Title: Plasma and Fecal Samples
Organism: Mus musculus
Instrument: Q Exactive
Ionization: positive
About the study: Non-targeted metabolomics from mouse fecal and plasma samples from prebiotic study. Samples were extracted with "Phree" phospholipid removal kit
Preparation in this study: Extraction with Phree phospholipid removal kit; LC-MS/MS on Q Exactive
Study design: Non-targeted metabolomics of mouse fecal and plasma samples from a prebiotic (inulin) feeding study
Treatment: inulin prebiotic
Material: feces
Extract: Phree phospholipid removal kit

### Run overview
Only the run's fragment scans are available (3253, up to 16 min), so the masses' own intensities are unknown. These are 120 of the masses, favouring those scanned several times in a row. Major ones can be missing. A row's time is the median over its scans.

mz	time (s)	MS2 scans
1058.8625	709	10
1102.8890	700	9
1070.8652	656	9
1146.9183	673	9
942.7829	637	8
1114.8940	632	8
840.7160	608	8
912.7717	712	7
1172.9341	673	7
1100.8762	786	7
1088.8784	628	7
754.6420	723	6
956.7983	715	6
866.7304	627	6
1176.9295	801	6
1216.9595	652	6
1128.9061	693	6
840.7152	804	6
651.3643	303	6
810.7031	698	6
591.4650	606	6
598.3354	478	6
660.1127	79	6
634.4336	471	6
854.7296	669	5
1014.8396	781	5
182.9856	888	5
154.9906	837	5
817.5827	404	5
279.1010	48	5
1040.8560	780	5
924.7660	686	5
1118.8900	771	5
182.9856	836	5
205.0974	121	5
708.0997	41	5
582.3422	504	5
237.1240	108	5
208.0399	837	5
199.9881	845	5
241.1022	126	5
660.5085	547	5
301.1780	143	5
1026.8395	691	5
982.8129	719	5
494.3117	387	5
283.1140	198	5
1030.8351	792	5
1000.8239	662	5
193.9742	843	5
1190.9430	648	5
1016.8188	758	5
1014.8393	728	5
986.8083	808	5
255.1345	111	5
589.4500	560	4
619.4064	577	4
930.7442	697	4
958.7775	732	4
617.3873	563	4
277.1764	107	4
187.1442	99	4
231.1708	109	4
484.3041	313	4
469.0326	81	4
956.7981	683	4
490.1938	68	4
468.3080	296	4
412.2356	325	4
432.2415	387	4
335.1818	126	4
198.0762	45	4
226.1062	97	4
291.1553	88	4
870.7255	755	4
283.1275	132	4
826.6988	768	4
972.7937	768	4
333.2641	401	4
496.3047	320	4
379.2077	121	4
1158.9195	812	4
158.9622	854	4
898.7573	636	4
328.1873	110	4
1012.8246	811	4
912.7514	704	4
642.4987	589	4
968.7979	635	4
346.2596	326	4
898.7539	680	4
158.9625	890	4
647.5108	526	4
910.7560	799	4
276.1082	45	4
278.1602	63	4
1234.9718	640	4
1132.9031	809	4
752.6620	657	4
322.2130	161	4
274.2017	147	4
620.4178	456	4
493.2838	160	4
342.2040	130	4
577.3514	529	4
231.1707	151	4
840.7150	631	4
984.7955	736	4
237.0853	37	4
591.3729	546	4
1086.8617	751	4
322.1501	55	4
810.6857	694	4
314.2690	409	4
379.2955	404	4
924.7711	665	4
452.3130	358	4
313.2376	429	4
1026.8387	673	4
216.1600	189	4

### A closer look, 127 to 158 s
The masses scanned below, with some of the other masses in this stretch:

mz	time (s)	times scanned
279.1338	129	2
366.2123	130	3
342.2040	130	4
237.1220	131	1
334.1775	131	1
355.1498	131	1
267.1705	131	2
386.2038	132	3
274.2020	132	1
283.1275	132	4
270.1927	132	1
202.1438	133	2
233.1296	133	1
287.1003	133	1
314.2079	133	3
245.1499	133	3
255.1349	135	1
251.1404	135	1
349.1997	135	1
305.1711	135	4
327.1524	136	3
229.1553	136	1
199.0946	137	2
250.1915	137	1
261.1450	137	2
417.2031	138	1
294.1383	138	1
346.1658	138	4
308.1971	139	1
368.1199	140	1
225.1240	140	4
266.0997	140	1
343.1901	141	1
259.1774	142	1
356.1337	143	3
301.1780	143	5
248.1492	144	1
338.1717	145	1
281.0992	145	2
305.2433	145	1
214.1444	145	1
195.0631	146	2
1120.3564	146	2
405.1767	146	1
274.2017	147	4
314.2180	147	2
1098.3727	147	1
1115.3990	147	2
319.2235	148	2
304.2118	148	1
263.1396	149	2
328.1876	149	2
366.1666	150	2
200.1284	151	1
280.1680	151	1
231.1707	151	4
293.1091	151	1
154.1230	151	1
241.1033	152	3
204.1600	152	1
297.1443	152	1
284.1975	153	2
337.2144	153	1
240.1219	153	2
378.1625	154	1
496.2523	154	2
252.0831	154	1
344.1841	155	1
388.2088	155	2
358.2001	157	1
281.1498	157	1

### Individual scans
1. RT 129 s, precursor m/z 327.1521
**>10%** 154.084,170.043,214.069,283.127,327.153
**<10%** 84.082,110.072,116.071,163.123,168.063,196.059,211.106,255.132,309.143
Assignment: C13H24N2NaO6+; most likely C13H24N2O6 as [M+Na]+. No structure assigned. (p = 0.72).
Peak formulas, by exact mass: 84.082: C5H10N+; 154.084: C6H13NNaO2+; 168.063: C6H11NNaO3+; 170.043: C5H9NNaO4+; 211.106: C8H16N2NaO3+; 214.069: C7H13NNaO5+; 255.132: C10H20N2NaO4+ (loss of C3H4O2); 283.127: C11H20N2NaO5+ (loss of C2H4O); 327.153: C13H24N2NaO6+ (precursor)

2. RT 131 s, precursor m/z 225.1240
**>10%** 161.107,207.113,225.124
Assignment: C11H17N2O3+; most likely C11H16N2O3 as [M+H]+. No structure assigned. This scan alone may not settle the call. (p = 0.82).
Peak formulas, by exact mass: 161.107: C10H13N2+ (loss of CH2O2 + H2O); 207.113: C11H15N2O2+ (loss of H2O); 225.124: C11H17N2O3+ (precursor)

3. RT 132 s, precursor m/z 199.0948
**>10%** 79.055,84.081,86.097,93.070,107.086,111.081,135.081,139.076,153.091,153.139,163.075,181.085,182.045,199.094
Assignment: Mass differences fit H2O to 181.085. No formula scored well. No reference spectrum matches.

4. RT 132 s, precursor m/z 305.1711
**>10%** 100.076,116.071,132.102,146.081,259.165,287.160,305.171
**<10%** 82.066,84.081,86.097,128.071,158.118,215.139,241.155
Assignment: Appears at about the same time as scan 1, and the two masses fit one molecule, C13H24N2O6, as [M+Na]+ there and [M+H]+ here. So this ion is probably C13H25N2O6+.
Peak formulas, by exact mass: 82.066: C5H8N+; 84.081: C5H10N+; 100.076: C5H10NO+; 128.071: C6H10NO2+; 146.081: C6H12NO3+; 215.139: C10H19N2O3+ (loss of C3H6O3); 241.155: C12H21N2O3+ (loss of CH2O2 + H2O); 259.165: C12H23N2O4+ (loss of CH2O2); 287.160: C13H23N2O5+ (loss of H2O); 305.171: C13H25N2O6+ (precursor)

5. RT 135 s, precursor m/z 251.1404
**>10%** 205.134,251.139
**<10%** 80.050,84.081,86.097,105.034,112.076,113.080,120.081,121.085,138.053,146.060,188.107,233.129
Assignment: Mass differences fit H2O to 233.129. Ranked ion formulas (unconfirmed): C13H19N2O3+, score 0.74. Top candidate: [M+H]+ of C13H18N2O3. Under C13H19N2O3+: assigned product ions: 233.129 C13H17N2O2+, 205.134 C12H17N2O+, 188.107 C12H14NO+, 146.060 C9H8NO+, 120.081 C8H10N+, 112.076 C6H10NO+, 105.034 C7H5O+, 86.097 C5H12N+, 84.081 C5H10N+, 80.050 C5H6N+. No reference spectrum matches.

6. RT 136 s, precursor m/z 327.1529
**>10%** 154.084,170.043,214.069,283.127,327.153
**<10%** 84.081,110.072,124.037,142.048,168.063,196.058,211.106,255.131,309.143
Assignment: C13H24N2NaO6+; most likely C13H24N2O6 as [M+Na]+. No structure assigned. (p = 0.73).
Peak formulas, by exact mass: 154.084: C6H13NNaO2+; 168.063: C6H11NNaO3+; 170.043: C5H9NNaO4+; 211.106: C8H16N2NaO3+; 214.069: C7H13NNaO5+; 255.131: C10H20N2NaO4+ (loss of C3H4O2); 283.127: C11H20N2NaO5+ (loss of C2H4O); 327.153: C13H24N2NaO6+ (precursor)

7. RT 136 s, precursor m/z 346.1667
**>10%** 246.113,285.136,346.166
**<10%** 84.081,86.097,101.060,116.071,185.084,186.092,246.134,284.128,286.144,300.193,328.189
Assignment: By mass alone: 116.071 C5H10NO2+, 101.060 C5H9O2+, 86.097 C5H12N+, 84.081 C5H10N+. Ranked ion formulas (unconfirmed): C19H24NO5+, score 0.32. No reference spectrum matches.

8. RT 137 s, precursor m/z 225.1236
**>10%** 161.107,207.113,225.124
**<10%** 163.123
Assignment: C11H17N2O3+; most likely C11H16N2O3 as [M+H]+. No structure assigned. (p = 0.91).
Peak formulas, by exact mass: 161.107: C10H13N2+ (loss of CH2O2 + H2O); 207.113: C11H15N2O2+ (loss of H2O); 225.124: C11H17N2O3+ (precursor)

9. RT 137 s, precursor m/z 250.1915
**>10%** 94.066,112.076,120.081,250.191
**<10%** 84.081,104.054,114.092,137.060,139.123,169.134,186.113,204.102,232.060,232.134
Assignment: Ion formula C14H24N3O+; adduct and structure open. (p = 0.96).
Peak formulas, by exact mass: 94.066: C6H8N+; 112.076: C6H10NO+; 120.081: C8H10N+; 169.134: C9H17N2O+ (loss of C5H7N); 250.191: C14H24N3O+ (precursor)

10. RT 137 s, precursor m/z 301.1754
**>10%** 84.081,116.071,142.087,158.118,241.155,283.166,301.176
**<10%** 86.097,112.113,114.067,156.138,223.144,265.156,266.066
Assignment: Best ion formula, uncertain: C14H25N2O5+. (p = 0.79).
Peak formulas, by exact mass: 84.081: C5H10N+; 86.097: C5H12N+; 112.113: C7H14N+; 116.071: C5H10NO2+; 142.087: C7H12NO2+; 156.138: C9H18NO+; 158.118: C8H16NO2+; 223.144: C12H19N2O2+ (loss of C2H6O3); 241.155: C12H21N2O3+ (loss of C2H4O2); 265.156: C14H21N2O3+ (loss of 2 H2O); 283.166: C14H23N2O4+ (loss of H2O); 301.176: C14H25N2O5+ (precursor)

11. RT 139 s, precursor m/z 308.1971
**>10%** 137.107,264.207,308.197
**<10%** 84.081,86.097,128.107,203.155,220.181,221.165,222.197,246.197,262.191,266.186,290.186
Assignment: C16H26N3O3+; most likely C16H25N3O3 as [M+H]+. No structure assigned. This scan alone may not settle the call. (p = 0.83).
Peak formulas, by exact mass: 84.081: C5H10N+; 86.097: C5H12N+; 128.107: C7H14NO+; 137.107: C8H13N2+; 203.155: C13H19N2+; 220.181: C13H22N3+ (loss of C3H4O3); 221.165: C13H21N2O+ (loss of C3H5NO2); 222.197: C13H24N3+ (loss of C3H2O3); 246.197: C15H24N3+ (loss of CH2O3); 262.191: C15H24N3O+ (loss of CH2O2); 264.207: C15H26N3O+ (loss of CO2); 266.186: C14H24N3O2+ (loss of C2H2O); 290.186: C16H24N3O2+ (loss of H2O); 308.197: C16H26N3O3+ (precursor)
Structure candidates for C16H25N3O3 [M+H]+, most likely first: CC(=O)NC(CCCCNCCCc1cccnc1)C(=O)O (in silico) 0.12; CC(=O)NC(CCCCN=c1cc(C)n(C)c(C)c1)C(=O)O (in silico) 0.03; none of these 0.85

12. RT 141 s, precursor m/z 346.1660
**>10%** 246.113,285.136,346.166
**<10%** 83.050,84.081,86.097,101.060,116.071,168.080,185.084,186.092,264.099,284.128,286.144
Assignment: Ranked ion formulas (unconfirmed): C19H24NO5+, score 0.68. Under C19H24NO5+: peaks explained: 286.144 C17H20NO3+, 284.128 C17H18NO3+, 246.113 C14H16NO3+, 186.092 C12H12NO+, 168.080 C12H10N+, 116.071 C5H10NO2+, 101.060 C5H9O2+, 86.097 C5H12N+, 84.081 C5H10N+, 83.050 C5H7O+. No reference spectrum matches.

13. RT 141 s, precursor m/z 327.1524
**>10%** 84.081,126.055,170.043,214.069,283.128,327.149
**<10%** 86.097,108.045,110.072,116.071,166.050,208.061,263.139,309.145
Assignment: By mass alone: 126.055 C6H8NO2+, 116.071 C5H10NO2+, 108.045 C6H6NO+, 86.097 C5H12N+, 84.081 C5H10N+. Often a marker: 86.097 (leucine or isoleucine immonium), 84.081 (lysine or pipecolate immonium); isomers are possible. Ranked ion formulas (unconfirmed): C13H24N2NaO6+, score 0.30. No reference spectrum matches.

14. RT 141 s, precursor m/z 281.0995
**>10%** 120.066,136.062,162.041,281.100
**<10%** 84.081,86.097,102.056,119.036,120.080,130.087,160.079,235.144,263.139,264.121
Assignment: Tentatively 3-hydroxy-2-(7H-purin-6-ylcarbamoylamino)butanoic acid, CC(O)C(NC(=O)Nc1ncnc2nc[nH]c12)C(=O)O (C10H12N6O4, [M+H]+). (p = 0.66).
Peak formulas, by exact mass: 120.066: C4H10NO3+; 136.062: C5H6N5+; 162.041: C6H4N5O+; 281.100: C10H13N6O4+ (precursor)
Structure candidates for C10H12N6O4 [M+H]+, most likely first: 3-hydroxy-2-(7H-purin-6-ylcarbamoylamino)butanoic acid, CC(O)C(NC(=O)Nc1ncnc2nc[nH]c12)C(=O)O 0.66; none of these 0.34

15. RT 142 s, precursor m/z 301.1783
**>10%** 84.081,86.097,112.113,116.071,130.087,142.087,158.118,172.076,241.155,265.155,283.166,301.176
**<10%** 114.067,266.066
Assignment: Best ion formula, uncertain: C14H25N2O5+. (p = 0.79).
Peak formulas, by exact mass: 84.081: C5H10N+; 86.097: C5H12N+; 112.113: C7H14N+; 116.071: C5H10NO2+; 130.087: C6H12NO2+; 142.087: C7H12NO2+; 158.118: C8H16NO2+; 172.076: C11H10NO+; 241.155: C12H21N2O3+ (loss of C2H4O2); 265.155: C14H21N2O3+ (loss of 2 H2O); 283.166: C14H23N2O4+ (loss of H2O); 301.176: C14H25N2O5+ (precursor)

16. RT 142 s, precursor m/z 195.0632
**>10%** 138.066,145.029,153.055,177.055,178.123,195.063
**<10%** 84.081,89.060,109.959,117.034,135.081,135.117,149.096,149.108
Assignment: By mass alone: 153.055 C8H9O3+, 138.066 C6H8N3O+, 89.060 C4H9O2+. No formula scored well. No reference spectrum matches.

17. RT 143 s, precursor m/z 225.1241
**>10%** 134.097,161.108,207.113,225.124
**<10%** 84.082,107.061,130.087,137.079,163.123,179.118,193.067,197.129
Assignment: Best ion formula, uncertain: C11H17N2O3+. This scan alone may not settle the call. (p = 0.81).
Peak formulas, by exact mass: 134.097: C9H12N+ (loss of C2H5NO3); 161.108: C10H13N2+ (loss of CH2O2 + H2O); 163.123: C10H15N2+ (loss of CH2O3); 179.118: C10H15N2O+ (loss of CH2O2); 207.113: C11H15N2O2+ (loss of H2O); 225.124: C11H17N2O3+ (precursor)

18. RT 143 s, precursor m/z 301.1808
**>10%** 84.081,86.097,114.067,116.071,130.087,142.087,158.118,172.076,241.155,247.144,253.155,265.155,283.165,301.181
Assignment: By mass alone: 86.097 C5H12N+, 84.081 C5H10N+. Often a marker: 86.097 (leucine or isoleucine immonium), 84.081 (lysine or pipecolate immonium); isomers are possible. No formula scored well. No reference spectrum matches.

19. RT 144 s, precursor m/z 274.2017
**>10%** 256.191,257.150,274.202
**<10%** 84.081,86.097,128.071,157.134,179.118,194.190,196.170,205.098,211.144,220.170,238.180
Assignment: C14H28NO4+; most likely C14H27NO4 as [M+H]+. No structure assigned. (p = 0.88).
Peak formulas, by exact mass: 84.081: C5H10N+; 86.097: C5H12N+; 128.071: C6H10NO2+; 194.190: C13H24N+ (loss of CH4O4); 196.170: C12H22NO+ (loss of C2H6O3); 220.170: C14H22NO+ (loss of 3 H2O); 238.180: C14H24NO2+ (loss of 2 H2O); 256.191: C14H26NO3+ (loss of H2O); 274.202: C14H28NO4+ (precursor)

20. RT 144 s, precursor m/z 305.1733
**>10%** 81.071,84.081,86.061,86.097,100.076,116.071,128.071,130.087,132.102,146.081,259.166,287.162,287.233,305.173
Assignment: This mass peaks at the same time as that of scan 1, and together they fit one molecule, C13H24N2O6, as [M+Na]+ there and [M+H]+ here. Going by this scan only: Mass differences fit H2O to 287.162. By mass alone: 132.102 C6H14NO2+, 130.087 C6H12NO2+, 128.071 C6H10NO2+, 116.071 C5H10NO2+, 100.076 C5H10NO+, 86.097 C5H12N+, 86.061 C4H8NO+, 84.081 C5H10N+, 81.071 C6H9+. Often a marker: 84.081 (lysine or pipecolate immonium); isomers are possible. No formula scored well. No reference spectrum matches.

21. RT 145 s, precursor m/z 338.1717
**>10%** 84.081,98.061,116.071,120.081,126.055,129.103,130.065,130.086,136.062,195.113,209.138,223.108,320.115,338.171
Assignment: C16H24N3O5+; most likely C16H23N3O5 as [M+H]+. No structure assigned. (p = 0.77).
Peak formulas, by exact mass: 84.081: C5H10N+; 98.061: C5H8NO+; 116.071: C5H10NO2+; 120.081: C8H10N+; 126.055: C6H8NO2+; 129.103: C6H13N2O+; 130.065: C9H8N+; 130.086: C6H12NO2+; 195.113: C10H15N2O2+; 223.108: C11H15N2O3+; 338.171: C16H24N3O5+ (precursor)

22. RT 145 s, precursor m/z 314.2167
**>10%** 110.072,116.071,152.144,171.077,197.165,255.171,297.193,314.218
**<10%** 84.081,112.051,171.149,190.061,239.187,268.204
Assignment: By mass alone: 152.144 C10H18N+, 116.071 C5H10NO2+, 84.081 C5H10N+. Often a marker: 84.081 (lysine or pipecolate immonium); isomers are possible. No formula scored well. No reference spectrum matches.

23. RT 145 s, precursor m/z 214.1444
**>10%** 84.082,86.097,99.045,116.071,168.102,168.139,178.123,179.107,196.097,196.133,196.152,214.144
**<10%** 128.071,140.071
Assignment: C11H20NO3+; most likely C11H19NO3 as [M+H]+. No structure assigned. (p = 0.90).
Peak formulas, by exact mass: 84.082: C5H10N+; 86.097: C5H12N+; 99.045: C5H7O2+; 116.071: C5H10NO2+ (loss of C6H10O); 128.071: C6H10NO2+ (loss of C5H10O); 140.071: C7H10NO2+ (loss of C4H10O); 168.102: C9H14NO2+ (loss of C2H6O); 168.139: C10H18NO+ (loss of CH2O2); 178.123: C11H16NO+ (loss of 2 H2O); 179.107: C11H15O2+ (loss of H2O + NH3); 196.133: C11H18NO2+ (loss of H2O); 214.144: C11H20NO3+ (precursor)

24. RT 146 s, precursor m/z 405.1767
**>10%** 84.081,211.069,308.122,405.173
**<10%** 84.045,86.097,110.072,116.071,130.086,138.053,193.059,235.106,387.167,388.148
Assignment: Mass differences fit H2O to 387.167. By mass alone: 116.071 C5H10NO2+, 86.097 C5H12N+, 84.081 C5H10N+, 84.045 C4H6NO+. Often a marker: 86.097 (leucine or isoleucine immonium), 84.081 (lysine or pipecolate immonium); isomers are possible. No formula scored well. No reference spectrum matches.

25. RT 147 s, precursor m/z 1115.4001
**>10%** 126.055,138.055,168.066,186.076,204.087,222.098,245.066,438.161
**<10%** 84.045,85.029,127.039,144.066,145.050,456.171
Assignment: By mass alone: 144.066 C6H10NO3+, 138.055 C7H8NO2+, 127.039 C6H7O3+, 126.055 C6H8NO2+, 84.045 C4H6NO+. No formula scored well. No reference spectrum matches.

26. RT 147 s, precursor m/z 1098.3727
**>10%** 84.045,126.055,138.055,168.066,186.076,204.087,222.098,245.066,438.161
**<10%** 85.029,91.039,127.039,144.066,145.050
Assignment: By mass alone: 144.066 C6H10NO3+, 138.055 C7H8NO2+, 127.039 C6H7O3+, 126.055 C6H8NO2+, 84.045 C4H6NO+. No formula scored well. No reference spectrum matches.

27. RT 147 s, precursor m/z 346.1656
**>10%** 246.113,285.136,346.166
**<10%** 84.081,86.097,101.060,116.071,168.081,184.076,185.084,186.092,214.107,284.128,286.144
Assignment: Ranked ion formulas (unconfirmed): C19H24NO5+, score 0.89. Under C19H24NO5+: assigned ions: 286.144 C17H20NO3+, 284.128 C17H18NO3+, 246.113 C14H16NO3+, 214.107 C10H16NO4+, 186.092 C12H12NO+, 184.076 C12H10NO+, 168.081 C12H10N+, 116.071 C5H10NO2+, 101.060 C5H9O2+, 86.097 C5H12N+, 84.081 C5H10N+. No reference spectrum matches.

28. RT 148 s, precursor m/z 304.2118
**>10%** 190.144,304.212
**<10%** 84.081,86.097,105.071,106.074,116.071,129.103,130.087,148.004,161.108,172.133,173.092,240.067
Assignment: Best ion formula, uncertain: C15H30NO5+. This spectrum alone may not be enough to confirm it. (p = 0.59).
Peak formulas, by exact mass: 105.071: C8H9+; 172.133: C9H18NO2+; 190.144: C9H20NO3+; 304.212: C15H30NO5+ (precursor)

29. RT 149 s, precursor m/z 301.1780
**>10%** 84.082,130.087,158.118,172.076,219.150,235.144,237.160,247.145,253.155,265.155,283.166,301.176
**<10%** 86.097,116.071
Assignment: Ion formula C14H25N2O5+; adduct and structure open. (p = 0.99).
Peak formulas, by exact mass: 84.082: C5H10N+; 86.097: C5H12N+; 116.071: C5H10NO2+; 130.087: C6H12NO2+; 158.118: C8H16NO2+; 172.076: C11H10NO+; 219.150: C13H19N2O+; 235.144: C13H19N2O2+; 237.160: C13H21N2O2+ (loss of CH2O2 + H2O); 247.145: C14H19N2O2+ (loss of 3 H2O); 253.155: C13H21N2O3+ (loss of CH4O2); 265.155: C14H21N2O3+ (loss of 2 H2O); 283.166: C14H23N2O4+ (loss of H2O); 301.176: C14H25N2O5+ (precursor)

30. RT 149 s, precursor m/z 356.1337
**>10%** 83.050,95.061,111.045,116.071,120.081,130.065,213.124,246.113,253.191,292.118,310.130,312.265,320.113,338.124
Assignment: C16H22NO8+; most likely C16H21NO8 as [M+H]+. No structure assigned. (p = 0.96).
Peak formulas, by exact mass: 83.050: C5H7O+; 111.045: C6H7O2+; 116.071: C5H10NO2+; 120.081: C8H10N+; 130.065: C9H8N+; 246.113: C14H16NO3+; 292.118: C15H18NO5+ (loss of CH2O2 + H2O); 310.130: C15H20NO6+ (loss of CH2O2); 320.113: C16H18NO6+ (loss of 2 H2O); 338.124: C16H20NO7+ (loss of H2O)
Structure candidates for C16H21NO8 [M+H]+, most likely first: COC1C(C(=O)NC(Cc2ccccc2)C(=O)O)OC(O)C(O)C1O (in silico) 0.10; COC1C(O)OC(C(=O)NC(Cc2ccccc2)C(=O)O)C(O)C1O (in silico) 0.03; none of these 0.87

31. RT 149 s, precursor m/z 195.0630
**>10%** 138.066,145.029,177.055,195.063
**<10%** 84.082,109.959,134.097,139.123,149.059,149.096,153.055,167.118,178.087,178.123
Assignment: By mass alone: 153.055 C8H9O3+, 138.066 C6H8N3O+. No formula scored well. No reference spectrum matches.

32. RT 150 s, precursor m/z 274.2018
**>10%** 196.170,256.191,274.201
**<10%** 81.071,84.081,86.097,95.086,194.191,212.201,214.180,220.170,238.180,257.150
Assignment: C14H28NO4+; most likely C14H27NO4 as [M+H]+. No structure assigned. (p = 0.94).
Peak formulas, by exact mass: 194.191: C13H24N+ (loss of CH4O4); 196.170: C12H22NO+ (loss of C2H6O3); 212.201: C13H26NO+ (loss of CH2O3); 214.180: C12H24NO2+ (loss of C2H4O2); 220.170: C14H22NO+ (loss of 3 H2O); 238.180: C14H24NO2+ (loss of 2 H2O); 256.191: C14H26NO3+ (loss of H2O); 274.201: C14H28NO4+ (precursor)

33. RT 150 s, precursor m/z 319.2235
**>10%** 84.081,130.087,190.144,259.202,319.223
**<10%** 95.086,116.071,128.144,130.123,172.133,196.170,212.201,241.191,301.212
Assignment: C15H31N2O5+; most likely C15H30N2O5 as [M+H]+. No structure assigned. (p = 0.99).
Peak formulas, by exact mass: 84.081: C5H10N+; 95.086: C7H11+; 116.071: C5H10NO2+; 128.144: C8H18N+; 130.087: C6H12NO2+; 130.123: C7H16NO+; 172.133: C9H18NO2+; 190.144: C9H20NO3+; 196.170: C12H22NO+; 212.201: C13H26NO+; 241.191: C13H25N2O2+ (loss of C2H6O3); 259.202: C13H27N2O3+ (loss of C2H4O2); 301.212: C15H29N2O4+ (loss of H2O); 319.223: C15H31N2O5+ (precursor)

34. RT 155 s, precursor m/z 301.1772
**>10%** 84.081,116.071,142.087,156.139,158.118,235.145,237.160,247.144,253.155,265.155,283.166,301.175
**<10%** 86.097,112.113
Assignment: Ion formula C14H25N2O5+; adduct and structure open. (p = 0.99).
Peak formulas, by exact mass: 84.081: C5H10N+; 86.097: C5H12N+; 112.113: C7H14N+; 116.071: C5H10NO2+; 142.087: C7H12NO2+; 156.139: C9H18NO+; 158.118: C8H16NO2+; 235.145: C13H19N2O2+; 237.160: C13H21N2O2+ (loss of CH2O2 + H2O); 247.144: C14H19N2O2+ (loss of 3 H2O); 253.155: C13H21N2O3+ (loss of CH4O2); 265.155: C14H21N2O3+ (loss of 2 H2O); 283.166: C14H23N2O4+ (loss of H2O); 301.175: C14H25N2O5+ (precursor)

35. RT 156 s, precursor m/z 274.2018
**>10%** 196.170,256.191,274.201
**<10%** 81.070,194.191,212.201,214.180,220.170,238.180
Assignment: C14H28NO4+; most likely C14H27NO4 as [M+H]+. No structure assigned. (p = 0.94).
Peak formulas, by exact mass: 194.191: C13H24N+ (loss of CH4O4); 196.170: C12H22NO+ (loss of C2H6O3); 212.201: C13H26NO+ (loss of CH2O3); 214.180: C12H24NO2+ (loss of C2H4O2); 220.170: C14H22NO+ (loss of 3 H2O); 238.180: C14H24NO2+ (loss of 2 H2O); 256.191: C14H26NO3+ (loss of H2O); 274.201: C14H28NO4+ (precursor)

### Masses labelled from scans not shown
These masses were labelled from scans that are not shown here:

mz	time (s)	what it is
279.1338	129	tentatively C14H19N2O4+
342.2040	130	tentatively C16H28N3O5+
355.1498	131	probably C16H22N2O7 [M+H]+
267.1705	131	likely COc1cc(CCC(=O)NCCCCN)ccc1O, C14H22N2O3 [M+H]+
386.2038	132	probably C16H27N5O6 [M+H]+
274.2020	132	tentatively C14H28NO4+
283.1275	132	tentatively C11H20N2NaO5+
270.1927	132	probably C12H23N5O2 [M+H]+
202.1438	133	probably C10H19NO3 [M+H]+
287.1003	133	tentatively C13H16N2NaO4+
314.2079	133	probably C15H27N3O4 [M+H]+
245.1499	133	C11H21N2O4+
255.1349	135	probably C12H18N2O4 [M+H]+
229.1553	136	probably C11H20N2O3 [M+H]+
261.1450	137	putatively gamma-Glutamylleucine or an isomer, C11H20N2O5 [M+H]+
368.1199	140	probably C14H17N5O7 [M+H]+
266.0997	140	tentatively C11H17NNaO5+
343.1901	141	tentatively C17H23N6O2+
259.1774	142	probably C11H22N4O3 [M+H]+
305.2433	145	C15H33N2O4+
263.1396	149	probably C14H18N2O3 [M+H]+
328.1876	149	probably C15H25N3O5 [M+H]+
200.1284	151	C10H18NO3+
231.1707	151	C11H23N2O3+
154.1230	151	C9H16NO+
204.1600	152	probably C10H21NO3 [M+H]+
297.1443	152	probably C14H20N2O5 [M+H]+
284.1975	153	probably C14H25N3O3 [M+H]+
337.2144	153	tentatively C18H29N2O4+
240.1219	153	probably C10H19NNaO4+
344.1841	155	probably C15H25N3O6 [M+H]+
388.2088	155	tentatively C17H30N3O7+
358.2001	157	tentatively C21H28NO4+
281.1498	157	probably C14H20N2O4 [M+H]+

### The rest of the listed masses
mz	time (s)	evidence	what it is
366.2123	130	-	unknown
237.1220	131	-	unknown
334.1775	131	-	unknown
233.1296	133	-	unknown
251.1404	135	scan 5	unknown
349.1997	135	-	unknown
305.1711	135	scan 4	probably C13H24N2O6 [M+H]+
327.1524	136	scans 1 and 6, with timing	probably [M+Na]+ of the molecule that gives 305.1711 (C13H24N2O6)
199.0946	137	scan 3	unknown
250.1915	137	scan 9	C14H24N3O+
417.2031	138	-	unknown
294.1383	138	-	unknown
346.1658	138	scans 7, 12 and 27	unknown
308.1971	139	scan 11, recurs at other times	probably C16H25N3O3 [M+H]+ (perhaps background, or a peak's tail)
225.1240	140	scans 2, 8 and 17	probably C11H16N2O3 [M+H]+
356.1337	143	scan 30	probably C16H21NO8 [M+H]+
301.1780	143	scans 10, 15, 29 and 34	tentatively C14H25N2O5+
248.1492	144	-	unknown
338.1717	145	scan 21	probably C16H23N3O5 [M+H]+
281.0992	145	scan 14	tentatively 3-hydroxy-2-(7H-purin-6-ylcarbamoylamino)butanoic acid, C10H12N6O4 [M+H]+
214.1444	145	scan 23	probably C11H19NO3 [M+H]+
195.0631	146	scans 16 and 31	unknown
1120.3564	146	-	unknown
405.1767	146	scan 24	unknown
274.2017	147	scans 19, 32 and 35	probably C14H27NO4 [M+H]+
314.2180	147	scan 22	unknown
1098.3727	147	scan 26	unknown
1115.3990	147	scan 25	unknown
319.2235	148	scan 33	probably C15H30N2O5 [M+H]+
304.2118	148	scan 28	tentatively C15H30NO5+
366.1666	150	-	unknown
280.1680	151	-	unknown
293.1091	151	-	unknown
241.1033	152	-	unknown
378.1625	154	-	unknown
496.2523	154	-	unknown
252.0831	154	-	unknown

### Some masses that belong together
- At 135 s, 2 masses probably come from one molecule, C13H24N2O6: 305.1711 [M+H]+ and 327.1524 [M+Na]+.